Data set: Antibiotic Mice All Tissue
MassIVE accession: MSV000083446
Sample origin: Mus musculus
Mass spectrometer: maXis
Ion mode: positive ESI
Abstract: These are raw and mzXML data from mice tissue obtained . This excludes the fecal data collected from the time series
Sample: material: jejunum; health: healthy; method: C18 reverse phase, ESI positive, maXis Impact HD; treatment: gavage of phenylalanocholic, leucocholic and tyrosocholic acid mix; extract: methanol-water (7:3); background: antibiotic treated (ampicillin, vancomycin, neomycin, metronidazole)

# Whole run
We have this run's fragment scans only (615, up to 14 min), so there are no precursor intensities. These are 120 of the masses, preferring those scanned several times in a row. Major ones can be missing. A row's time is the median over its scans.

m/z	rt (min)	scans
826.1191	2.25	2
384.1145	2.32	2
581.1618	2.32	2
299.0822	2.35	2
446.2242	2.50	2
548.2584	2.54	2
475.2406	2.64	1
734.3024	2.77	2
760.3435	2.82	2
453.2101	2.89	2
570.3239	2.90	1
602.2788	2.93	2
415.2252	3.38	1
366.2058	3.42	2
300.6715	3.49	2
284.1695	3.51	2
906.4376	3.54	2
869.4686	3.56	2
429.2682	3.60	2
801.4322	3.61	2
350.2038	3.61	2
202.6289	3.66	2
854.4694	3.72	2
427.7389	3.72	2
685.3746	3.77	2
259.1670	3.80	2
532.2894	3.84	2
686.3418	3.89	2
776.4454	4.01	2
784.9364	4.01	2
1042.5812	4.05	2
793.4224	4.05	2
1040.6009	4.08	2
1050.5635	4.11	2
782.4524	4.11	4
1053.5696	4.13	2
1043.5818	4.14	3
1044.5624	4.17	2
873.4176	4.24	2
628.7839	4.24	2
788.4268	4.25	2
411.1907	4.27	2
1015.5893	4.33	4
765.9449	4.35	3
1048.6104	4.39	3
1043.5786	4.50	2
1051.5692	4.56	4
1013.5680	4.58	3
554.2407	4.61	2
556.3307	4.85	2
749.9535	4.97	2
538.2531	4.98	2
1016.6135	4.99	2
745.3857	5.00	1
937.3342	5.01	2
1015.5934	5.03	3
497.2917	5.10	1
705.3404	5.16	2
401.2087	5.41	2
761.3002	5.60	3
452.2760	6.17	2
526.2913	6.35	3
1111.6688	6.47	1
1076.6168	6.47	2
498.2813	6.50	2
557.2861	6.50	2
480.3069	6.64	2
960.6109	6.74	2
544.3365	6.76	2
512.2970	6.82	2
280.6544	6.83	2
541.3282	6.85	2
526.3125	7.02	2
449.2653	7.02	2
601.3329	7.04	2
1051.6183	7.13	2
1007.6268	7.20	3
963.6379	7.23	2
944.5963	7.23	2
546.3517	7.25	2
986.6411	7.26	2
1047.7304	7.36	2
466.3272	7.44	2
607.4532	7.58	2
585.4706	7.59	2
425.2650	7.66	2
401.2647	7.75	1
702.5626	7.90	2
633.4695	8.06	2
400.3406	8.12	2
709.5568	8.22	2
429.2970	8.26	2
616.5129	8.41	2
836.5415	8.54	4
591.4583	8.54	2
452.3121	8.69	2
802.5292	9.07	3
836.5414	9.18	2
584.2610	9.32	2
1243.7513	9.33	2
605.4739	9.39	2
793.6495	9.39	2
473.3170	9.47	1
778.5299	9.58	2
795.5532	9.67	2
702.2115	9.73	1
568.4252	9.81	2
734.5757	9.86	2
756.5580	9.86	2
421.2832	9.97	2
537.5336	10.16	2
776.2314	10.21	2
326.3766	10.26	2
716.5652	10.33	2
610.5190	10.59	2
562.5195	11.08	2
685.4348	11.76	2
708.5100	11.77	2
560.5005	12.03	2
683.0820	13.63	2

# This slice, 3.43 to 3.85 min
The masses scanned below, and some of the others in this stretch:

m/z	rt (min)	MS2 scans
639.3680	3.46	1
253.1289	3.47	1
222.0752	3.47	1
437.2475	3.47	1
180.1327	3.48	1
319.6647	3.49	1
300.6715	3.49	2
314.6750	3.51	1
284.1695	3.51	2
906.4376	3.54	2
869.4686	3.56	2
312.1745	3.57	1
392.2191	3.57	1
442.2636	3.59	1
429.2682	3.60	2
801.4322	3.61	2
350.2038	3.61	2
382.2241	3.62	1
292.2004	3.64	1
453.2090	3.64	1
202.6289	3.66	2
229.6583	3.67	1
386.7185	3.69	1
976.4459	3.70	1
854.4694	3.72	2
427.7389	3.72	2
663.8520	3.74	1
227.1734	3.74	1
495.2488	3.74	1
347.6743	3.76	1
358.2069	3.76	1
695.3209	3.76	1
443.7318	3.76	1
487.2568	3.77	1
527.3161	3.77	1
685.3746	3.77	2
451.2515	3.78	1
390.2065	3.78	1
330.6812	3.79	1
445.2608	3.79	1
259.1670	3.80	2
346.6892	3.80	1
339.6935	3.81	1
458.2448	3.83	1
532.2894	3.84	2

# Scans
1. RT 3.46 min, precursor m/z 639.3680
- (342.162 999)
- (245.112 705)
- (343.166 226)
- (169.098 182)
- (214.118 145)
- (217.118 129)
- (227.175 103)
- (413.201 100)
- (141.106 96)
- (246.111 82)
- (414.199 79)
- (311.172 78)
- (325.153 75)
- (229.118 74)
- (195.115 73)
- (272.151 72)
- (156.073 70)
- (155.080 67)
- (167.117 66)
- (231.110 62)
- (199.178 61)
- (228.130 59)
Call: Likely formula C30H50N6O9 ([M+H]+, ion C30H51N6O9+). (p = 0.90). Class: Polypeptides.
Fragment ions: 167.117 = C9H15N2O+; 214.118 = C9H16N3O3+; 227.175 = C12H23N2O2+; 228.130 = C5H18N5O5+; 245.112 = C10H17N2O5+; 246.111 = C14H16NO3+; 342.162 = C10H24N5O8+; 414.199 = C17H28N5O7+

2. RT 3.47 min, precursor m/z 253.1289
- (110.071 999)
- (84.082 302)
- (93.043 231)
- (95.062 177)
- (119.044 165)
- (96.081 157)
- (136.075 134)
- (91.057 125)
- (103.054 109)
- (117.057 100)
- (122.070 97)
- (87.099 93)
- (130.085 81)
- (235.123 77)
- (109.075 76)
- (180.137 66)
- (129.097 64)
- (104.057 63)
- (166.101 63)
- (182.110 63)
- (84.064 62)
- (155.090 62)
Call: Best ion formula, uncertain: C11H17N4O3+. (p = 0.52).
Fragment ions: 93.043 = C5H5N2+ loss of C6H12N2O3; 96.081 = C6H10N+ loss of C5H7N3O3; 103.054 = C8H7+ loss of C3H10N4O3; 109.075 = C6H9N2+ loss of C5H8N2O3; 110.071 = C5H8N3+ loss of C6H9NO3; 117.057 = C8H7N+•; 122.070 = C6H8N3+ loss of C5H9NO3; 136.075 = C8H10NO+ loss of C3H7N3O2
Candidates for C11H16N4O3 [M+H]+, with the chance of each: Histidylproline, NC(Cc1c[nH]cn1)C(=O)N1CCCC1C(=O)O, p=0.24; Pro-His, O=C(O)C(Cc1cnc[nH]1)NC(=O)C1CCCN1, p=0.04; O=C(CCN1CC1)NC(Cc1cnc[nH]1)C(=O)O (in silico), p=0.03; none of these, p=0.69

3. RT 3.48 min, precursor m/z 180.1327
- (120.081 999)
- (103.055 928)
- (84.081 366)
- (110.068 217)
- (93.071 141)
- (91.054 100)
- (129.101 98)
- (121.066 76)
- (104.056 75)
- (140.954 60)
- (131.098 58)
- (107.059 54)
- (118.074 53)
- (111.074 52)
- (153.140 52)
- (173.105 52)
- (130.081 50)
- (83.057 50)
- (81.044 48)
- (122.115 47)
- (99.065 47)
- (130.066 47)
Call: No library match. Formula: undetermined.

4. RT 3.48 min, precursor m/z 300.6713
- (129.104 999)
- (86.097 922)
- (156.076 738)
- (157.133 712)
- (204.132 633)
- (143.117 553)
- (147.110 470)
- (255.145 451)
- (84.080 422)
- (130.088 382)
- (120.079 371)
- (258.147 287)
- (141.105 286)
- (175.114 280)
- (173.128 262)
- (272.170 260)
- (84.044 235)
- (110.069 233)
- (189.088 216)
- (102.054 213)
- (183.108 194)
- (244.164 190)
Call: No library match. Formula: undetermined. Low-mass fragments fit 86.097 C5H12N+, 84.080 C5H10N+, 84.044 C4H6NO+. Commonly read as 86.097 (leucine or isoleucine immonium), 84.080 (lysine or pipecolate immonium), 84.044 (glutamate or glutamine fragment), though other structures fit.

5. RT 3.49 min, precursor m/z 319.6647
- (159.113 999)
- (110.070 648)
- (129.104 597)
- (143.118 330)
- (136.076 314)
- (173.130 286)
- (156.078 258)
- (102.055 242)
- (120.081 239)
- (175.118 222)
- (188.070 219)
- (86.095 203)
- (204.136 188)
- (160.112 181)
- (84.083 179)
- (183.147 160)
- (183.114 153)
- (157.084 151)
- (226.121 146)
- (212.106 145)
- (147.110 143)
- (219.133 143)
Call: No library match. Formula: undetermined. Low-mass fragments fit 102.055 C4H8NO2+, 86.095 C5H12N+. Commonly read as 86.095 (leucine or isoleucine immonium), though other structures fit.

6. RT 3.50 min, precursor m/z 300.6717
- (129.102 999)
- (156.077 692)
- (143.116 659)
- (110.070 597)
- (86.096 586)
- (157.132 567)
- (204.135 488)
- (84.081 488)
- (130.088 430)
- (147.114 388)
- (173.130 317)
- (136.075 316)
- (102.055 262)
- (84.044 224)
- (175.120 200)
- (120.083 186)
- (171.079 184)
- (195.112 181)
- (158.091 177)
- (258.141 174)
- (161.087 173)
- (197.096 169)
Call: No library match. Formula: undetermined. Low-mass fragments fit 86.096 C5H12N+, 84.081 C5H10N+, 84.044 C4H6NO+. Commonly read as 86.096 (leucine or isoleucine immonium), 84.081 (lysine or pipecolate immonium), 84.044 (glutamate or glutamine fragment), though other structures fit.

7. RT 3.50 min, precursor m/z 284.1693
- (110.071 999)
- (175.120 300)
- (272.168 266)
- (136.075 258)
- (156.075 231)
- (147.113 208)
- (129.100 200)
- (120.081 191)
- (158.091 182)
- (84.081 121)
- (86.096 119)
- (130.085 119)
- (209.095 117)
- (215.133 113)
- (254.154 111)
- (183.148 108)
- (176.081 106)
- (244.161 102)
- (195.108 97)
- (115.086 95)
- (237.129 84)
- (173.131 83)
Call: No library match. Formula: undetermined. Low-mass fragments fit 120.081 C8H10N+, 115.086 C5H11N2O+, 86.096 C5H12N+, 84.081 C5H10N+. Commonly read as 120.081 (phenylalanine immonium), though other structures fit.

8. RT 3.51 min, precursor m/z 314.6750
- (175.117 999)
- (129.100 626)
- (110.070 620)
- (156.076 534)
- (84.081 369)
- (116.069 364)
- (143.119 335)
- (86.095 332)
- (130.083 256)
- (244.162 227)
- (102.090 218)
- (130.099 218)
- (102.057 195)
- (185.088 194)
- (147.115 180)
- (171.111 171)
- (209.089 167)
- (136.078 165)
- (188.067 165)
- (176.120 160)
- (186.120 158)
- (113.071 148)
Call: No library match. Formula: undetermined. Low-mass fragments fit 113.071 C5H9N2O+, 86.095 C5H12N+, 84.081 C5H10N+. Commonly read as 86.095 (leucine or isoleucine immonium), 84.081 (lysine or pipecolate immonium), though other structures fit.

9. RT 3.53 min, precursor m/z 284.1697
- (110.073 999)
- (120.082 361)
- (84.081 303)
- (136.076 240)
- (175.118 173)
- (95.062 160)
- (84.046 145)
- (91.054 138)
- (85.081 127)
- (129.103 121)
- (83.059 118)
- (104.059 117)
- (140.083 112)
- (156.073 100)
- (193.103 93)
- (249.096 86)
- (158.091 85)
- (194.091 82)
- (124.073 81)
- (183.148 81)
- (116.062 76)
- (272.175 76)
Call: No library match. Formula: undetermined. Low-mass fragments fit 136.076 C8H10NO+, 91.054 C7H7+, 84.081 C5H10N+. Commonly read as 136.076 (tyrosine immonium), 84.081 (lysine or pipecolate immonium), though other structures fit.

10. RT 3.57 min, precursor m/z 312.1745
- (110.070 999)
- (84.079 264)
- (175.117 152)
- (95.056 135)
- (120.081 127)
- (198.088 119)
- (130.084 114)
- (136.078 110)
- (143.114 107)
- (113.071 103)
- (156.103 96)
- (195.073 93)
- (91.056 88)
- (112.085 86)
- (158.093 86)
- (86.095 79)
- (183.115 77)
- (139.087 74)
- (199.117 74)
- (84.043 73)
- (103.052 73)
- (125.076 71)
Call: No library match. Formula: undetermined. Low-mass fragments fit 120.081 C8H10N+, 113.071 C5H9N2O+, 86.095 C5H12N+.

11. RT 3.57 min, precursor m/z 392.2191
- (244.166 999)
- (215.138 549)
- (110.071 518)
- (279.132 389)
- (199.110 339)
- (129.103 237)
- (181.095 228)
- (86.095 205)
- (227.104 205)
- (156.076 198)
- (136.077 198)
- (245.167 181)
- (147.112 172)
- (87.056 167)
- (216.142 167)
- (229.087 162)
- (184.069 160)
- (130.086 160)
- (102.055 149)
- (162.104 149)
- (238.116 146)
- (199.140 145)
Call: Best ion formula, uncertain: C17H34N3O5S+. This scan alone may not settle the call. (p = 0.61).
Fragment ions: 86.095 = C5H12N+; 87.056 = C3H7N2O+; 102.055 = C4H8NO2+; 110.071 = C5H8N3+; 129.103 = C6H13N2O+; 130.086 = C6H12NO2+; 147.112 = C6H15N2O2+; 156.076 = C6H10N3O2+; 162.104 = C11H14O+•; 199.110 = C14H15O+; 215.138 = C10H19N2O3+ loss of C7H15NO2S; 244.166 = C11H22N3O3+ loss of C6H12O2S

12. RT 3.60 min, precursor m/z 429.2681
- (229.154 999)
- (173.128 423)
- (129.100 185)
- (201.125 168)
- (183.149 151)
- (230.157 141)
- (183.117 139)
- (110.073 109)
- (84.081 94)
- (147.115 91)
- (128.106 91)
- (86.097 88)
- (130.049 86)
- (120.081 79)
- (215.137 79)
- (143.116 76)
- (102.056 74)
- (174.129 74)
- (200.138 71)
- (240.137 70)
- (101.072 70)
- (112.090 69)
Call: Likely formula C20H36N4O6 ([M+H]+, ion C20H37N4O6+). (p = 0.93).
Fragment ions: 84.081 = C5H10N+; 86.097 = C5H12N+; 102.056 = C4H8NO2+; 120.081 = C8H10N+; 128.106 = C7H14NO+; 130.049 = C5H8NO3+; 173.128 = C8H17N2O2+; 183.117 = C14H15+; 183.149 = C10H19N2O+; 200.138 = C9H18N3O2+; 201.125 = C12H15N3+•; 215.137 = C10H19N2O3+; 229.154 = C11H21N2O3+

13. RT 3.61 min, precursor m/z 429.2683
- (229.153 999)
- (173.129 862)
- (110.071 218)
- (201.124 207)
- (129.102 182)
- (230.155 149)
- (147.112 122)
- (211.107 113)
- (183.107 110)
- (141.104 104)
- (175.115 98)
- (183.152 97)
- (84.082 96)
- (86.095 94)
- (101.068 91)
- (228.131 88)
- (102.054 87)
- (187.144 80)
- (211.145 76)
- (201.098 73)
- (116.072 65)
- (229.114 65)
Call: Likely formula C20H36N4O6 ([M+H]+, ion C20H37N4O6+). (p = 0.88).
Fragment ions: 84.082 = C5H10N+; 86.095 = C5H12N+; 102.054 = C4H8NO2+; 110.071 = C5H8N3+; 129.102 = C6H13N2O+; 147.112 = C6H15N2O2+; 173.129 = C8H17N2O2+; 187.144 = C9H19N2O2+; 201.098 = C7H13N4O3+; 201.124 = C9H17N2O3+; 211.107 = C10H15N2O3+; 211.145 = C11H19N2O2+; 229.114 = C5H17N4O6+; 229.153 = C11H21N2O3+
Candidates for C20H36N4O6 [M+H]+, with the chance of each: CCC(C)C(NC(=O)C1CCCN1C(=O)C(NC(=O)C(N)C(C)O)C(C)C)C(=O)O (in silico), p=0.07; CC(C)CC(NC(=O)C1CCCN1C(=O)C(NC(=O)C(N)C(C)O)C(C)C)C(=O)O (in silico), p=0.03; none of these, p=0.90

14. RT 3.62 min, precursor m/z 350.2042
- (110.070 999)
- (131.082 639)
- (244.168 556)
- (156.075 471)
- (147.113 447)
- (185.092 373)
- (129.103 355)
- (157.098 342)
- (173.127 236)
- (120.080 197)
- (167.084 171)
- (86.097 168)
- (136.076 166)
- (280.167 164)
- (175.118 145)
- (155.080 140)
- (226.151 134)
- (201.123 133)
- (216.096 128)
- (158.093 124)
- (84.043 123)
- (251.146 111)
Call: Likely formula C18H27N3O4 ([M+H]+, ion C18H28N3O4+). This scan alone may not settle the call. (p = 0.78).
Fragment ions: 86.097 = C5H12N+; 110.070 = C5H8N3+; 120.080 = C8H10N+; 131.082 = C5H11N2O2+; 136.076 = C8H10NO+; 147.113 = C6H15N2O2+; 155.080 = C7H11N2O2+ loss of C11H17NO2; 157.098 = C7H13N2O2+ loss of C11H15NO2; 167.084 = C13H11+; 173.127 = C8H17N2O2+ loss of C10H11NO2; 185.092 = C8H13N2O3+ loss of C10H15NO; 201.123 = C9H17N2O3+ loss of C9H11NO; 244.168 = C16H22NO+ loss of C2H6N2O3

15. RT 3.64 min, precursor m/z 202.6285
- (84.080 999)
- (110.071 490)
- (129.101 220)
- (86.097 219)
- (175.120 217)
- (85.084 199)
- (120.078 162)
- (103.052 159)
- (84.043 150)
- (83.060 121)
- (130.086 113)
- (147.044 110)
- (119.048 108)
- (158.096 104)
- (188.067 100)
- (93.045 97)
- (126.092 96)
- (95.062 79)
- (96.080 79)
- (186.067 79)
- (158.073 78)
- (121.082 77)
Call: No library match. Formula: undetermined.

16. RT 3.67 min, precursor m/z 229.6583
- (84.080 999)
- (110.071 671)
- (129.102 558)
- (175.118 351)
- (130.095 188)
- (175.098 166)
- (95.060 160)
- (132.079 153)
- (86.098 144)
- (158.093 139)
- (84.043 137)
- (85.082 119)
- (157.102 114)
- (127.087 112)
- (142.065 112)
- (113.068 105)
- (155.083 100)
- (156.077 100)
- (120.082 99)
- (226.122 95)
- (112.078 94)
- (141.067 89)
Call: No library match. Formula: undetermined.

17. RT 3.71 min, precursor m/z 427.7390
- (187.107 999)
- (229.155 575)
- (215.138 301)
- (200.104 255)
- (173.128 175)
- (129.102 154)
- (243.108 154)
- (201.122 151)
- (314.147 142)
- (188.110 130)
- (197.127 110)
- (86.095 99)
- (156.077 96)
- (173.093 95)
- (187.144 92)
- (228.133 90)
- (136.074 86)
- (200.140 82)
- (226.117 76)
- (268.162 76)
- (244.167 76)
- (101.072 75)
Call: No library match. Formula: undetermined. Low-mass fragments fit 101.072 C4H9N2O+.

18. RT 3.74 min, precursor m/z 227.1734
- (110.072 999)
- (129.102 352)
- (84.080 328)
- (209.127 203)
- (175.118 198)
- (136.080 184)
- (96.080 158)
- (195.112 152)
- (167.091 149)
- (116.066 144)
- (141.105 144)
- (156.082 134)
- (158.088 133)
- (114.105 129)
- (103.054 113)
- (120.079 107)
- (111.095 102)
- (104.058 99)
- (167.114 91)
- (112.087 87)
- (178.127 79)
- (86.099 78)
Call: Best ion formula, uncertain: C12H23N2O2+. This spectrum alone may not be enough to confirm it. (p = 0.53).
Fragment ions: 84.080 = C5H10N+ loss of C7H13NO2; 96.080 = C6H10N+ loss of C6H13NO2; 103.054 = C8H7+; 120.079 = C8H10N+; 129.102 = C6H13N2O+ loss of C6H10O

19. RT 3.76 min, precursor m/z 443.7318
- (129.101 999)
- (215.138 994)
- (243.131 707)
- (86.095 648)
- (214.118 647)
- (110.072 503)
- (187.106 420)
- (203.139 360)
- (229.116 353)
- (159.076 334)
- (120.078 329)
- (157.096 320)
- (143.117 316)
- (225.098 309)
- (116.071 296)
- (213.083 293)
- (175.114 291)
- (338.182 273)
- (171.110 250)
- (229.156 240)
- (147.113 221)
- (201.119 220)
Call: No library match. Formula: undetermined. Low-mass fragments fit 159.076 C6H11N2O3+, 116.071 C5H10NO2+, 86.095 C5H12N+. Commonly read as 86.095 (leucine or isoleucine immonium), though other structures fit.

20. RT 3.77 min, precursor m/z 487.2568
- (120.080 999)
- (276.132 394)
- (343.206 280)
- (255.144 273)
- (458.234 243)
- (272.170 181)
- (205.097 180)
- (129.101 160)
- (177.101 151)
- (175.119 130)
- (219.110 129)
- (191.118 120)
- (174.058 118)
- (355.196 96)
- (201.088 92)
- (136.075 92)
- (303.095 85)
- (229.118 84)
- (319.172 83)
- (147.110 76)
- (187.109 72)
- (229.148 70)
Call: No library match. Formula: undetermined. Low-mass fragments fit 120.080 C8H10N+. Commonly read as 120.080 (phenylalanine immonium), though other structures fit.

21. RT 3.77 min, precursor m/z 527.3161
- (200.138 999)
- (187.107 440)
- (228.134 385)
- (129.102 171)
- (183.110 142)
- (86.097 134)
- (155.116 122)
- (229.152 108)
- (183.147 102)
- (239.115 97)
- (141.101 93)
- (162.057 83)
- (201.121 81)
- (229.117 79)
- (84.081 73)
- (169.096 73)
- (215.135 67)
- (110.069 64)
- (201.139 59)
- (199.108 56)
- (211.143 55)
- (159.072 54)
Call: Best ion formula, uncertain: C24H43N6O7+. (p = 0.69).
Fragment ions: 84.081 = C5H10N+; 86.097 = C5H12N+; 129.102 = C6H13N2O+; 183.110 = C7H13N5O+•; 187.107 = C8H15N2O3+; 199.108 = C9H15N2O3+; 211.143 = C11H19N2O2+; 228.134 = C10H18N3O3+; 229.117 = C10H17N2O4+

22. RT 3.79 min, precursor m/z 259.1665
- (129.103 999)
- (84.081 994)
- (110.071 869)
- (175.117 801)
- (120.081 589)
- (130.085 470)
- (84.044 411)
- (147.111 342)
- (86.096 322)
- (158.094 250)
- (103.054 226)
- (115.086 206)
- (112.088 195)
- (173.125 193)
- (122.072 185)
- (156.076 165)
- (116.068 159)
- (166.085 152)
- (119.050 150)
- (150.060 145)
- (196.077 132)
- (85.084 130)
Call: Best ion formula, uncertain: C12H23N2O4+. This spectrum alone may not be enough to confirm it.

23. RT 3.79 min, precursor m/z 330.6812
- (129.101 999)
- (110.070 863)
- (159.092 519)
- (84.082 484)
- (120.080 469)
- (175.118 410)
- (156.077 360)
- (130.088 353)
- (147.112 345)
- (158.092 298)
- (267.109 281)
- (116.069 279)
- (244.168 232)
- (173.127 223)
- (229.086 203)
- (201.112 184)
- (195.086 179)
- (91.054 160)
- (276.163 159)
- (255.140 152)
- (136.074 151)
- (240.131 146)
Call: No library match. Formula: undetermined. Low-mass fragments fit 110.070 C5H8N3+, 91.054 C7H7+. Commonly read as 110.070 (histidine immonium), 91.054 (benzyl or tropylium), though other structures fit.

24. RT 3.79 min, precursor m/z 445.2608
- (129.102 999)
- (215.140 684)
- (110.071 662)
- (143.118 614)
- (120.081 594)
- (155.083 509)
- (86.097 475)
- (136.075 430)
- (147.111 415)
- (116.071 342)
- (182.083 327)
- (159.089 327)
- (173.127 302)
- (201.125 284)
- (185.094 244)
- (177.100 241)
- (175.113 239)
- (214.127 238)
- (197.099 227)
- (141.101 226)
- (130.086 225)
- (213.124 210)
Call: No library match. Formula: undetermined. Low-mass fragments fit 143.118 C7H15N2O+, 130.086 C6H12NO2+, 120.081 C8H10N+, 116.071 C5H10NO2+, 86.097 C5H12N+. Commonly read as 120.081 (phenylalanine immonium), 86.097 (leucine or isoleucine immonium), though other structures fit.

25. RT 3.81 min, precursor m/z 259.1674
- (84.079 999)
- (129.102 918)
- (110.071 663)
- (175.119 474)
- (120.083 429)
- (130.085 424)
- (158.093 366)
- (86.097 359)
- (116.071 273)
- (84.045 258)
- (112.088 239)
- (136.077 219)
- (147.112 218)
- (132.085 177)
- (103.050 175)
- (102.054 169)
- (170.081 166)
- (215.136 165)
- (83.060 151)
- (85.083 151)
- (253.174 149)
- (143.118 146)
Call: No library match. Formula: undetermined. Low-mass fragments fit 116.071 C5H10NO2+, 86.097 C5H12N+, 83.060 C4H7N2+. Commonly read as 86.097 (leucine or isoleucine immonium), though other structures fit.

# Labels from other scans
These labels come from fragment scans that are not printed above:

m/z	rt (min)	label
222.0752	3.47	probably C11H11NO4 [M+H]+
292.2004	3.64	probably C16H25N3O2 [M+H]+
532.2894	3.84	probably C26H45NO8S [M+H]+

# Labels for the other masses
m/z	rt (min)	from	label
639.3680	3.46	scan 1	probably C30H50N6O9 [M+H]+
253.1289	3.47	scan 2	tentatively C11H17N4O3+
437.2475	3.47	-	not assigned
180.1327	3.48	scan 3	not assigned
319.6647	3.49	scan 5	not assigned
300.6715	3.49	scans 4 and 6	not assigned
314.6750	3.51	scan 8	not assigned
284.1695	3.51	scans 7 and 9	not assigned
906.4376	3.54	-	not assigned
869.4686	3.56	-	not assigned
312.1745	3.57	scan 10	not assigned
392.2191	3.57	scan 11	tentatively C17H34N3O5S+
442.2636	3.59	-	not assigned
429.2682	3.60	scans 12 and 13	probably C20H36N4O6 [M+H]+
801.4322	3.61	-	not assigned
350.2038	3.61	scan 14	probably C18H27N3O4 [M+H]+
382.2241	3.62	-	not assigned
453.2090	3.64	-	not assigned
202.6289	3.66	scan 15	not assigned
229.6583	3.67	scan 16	not assigned
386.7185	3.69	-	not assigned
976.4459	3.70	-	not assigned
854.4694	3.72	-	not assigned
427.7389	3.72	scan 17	not assigned
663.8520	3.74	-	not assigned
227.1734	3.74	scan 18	tentatively C12H23N2O2+
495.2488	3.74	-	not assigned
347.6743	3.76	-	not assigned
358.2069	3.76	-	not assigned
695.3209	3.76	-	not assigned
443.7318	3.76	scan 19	not assigned
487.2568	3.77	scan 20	not assigned
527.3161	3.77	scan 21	tentatively C24H43N6O7+
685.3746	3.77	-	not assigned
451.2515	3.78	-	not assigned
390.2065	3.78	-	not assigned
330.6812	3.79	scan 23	not assigned
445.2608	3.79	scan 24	not assigned
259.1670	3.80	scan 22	tentatively C12H23N2O4+
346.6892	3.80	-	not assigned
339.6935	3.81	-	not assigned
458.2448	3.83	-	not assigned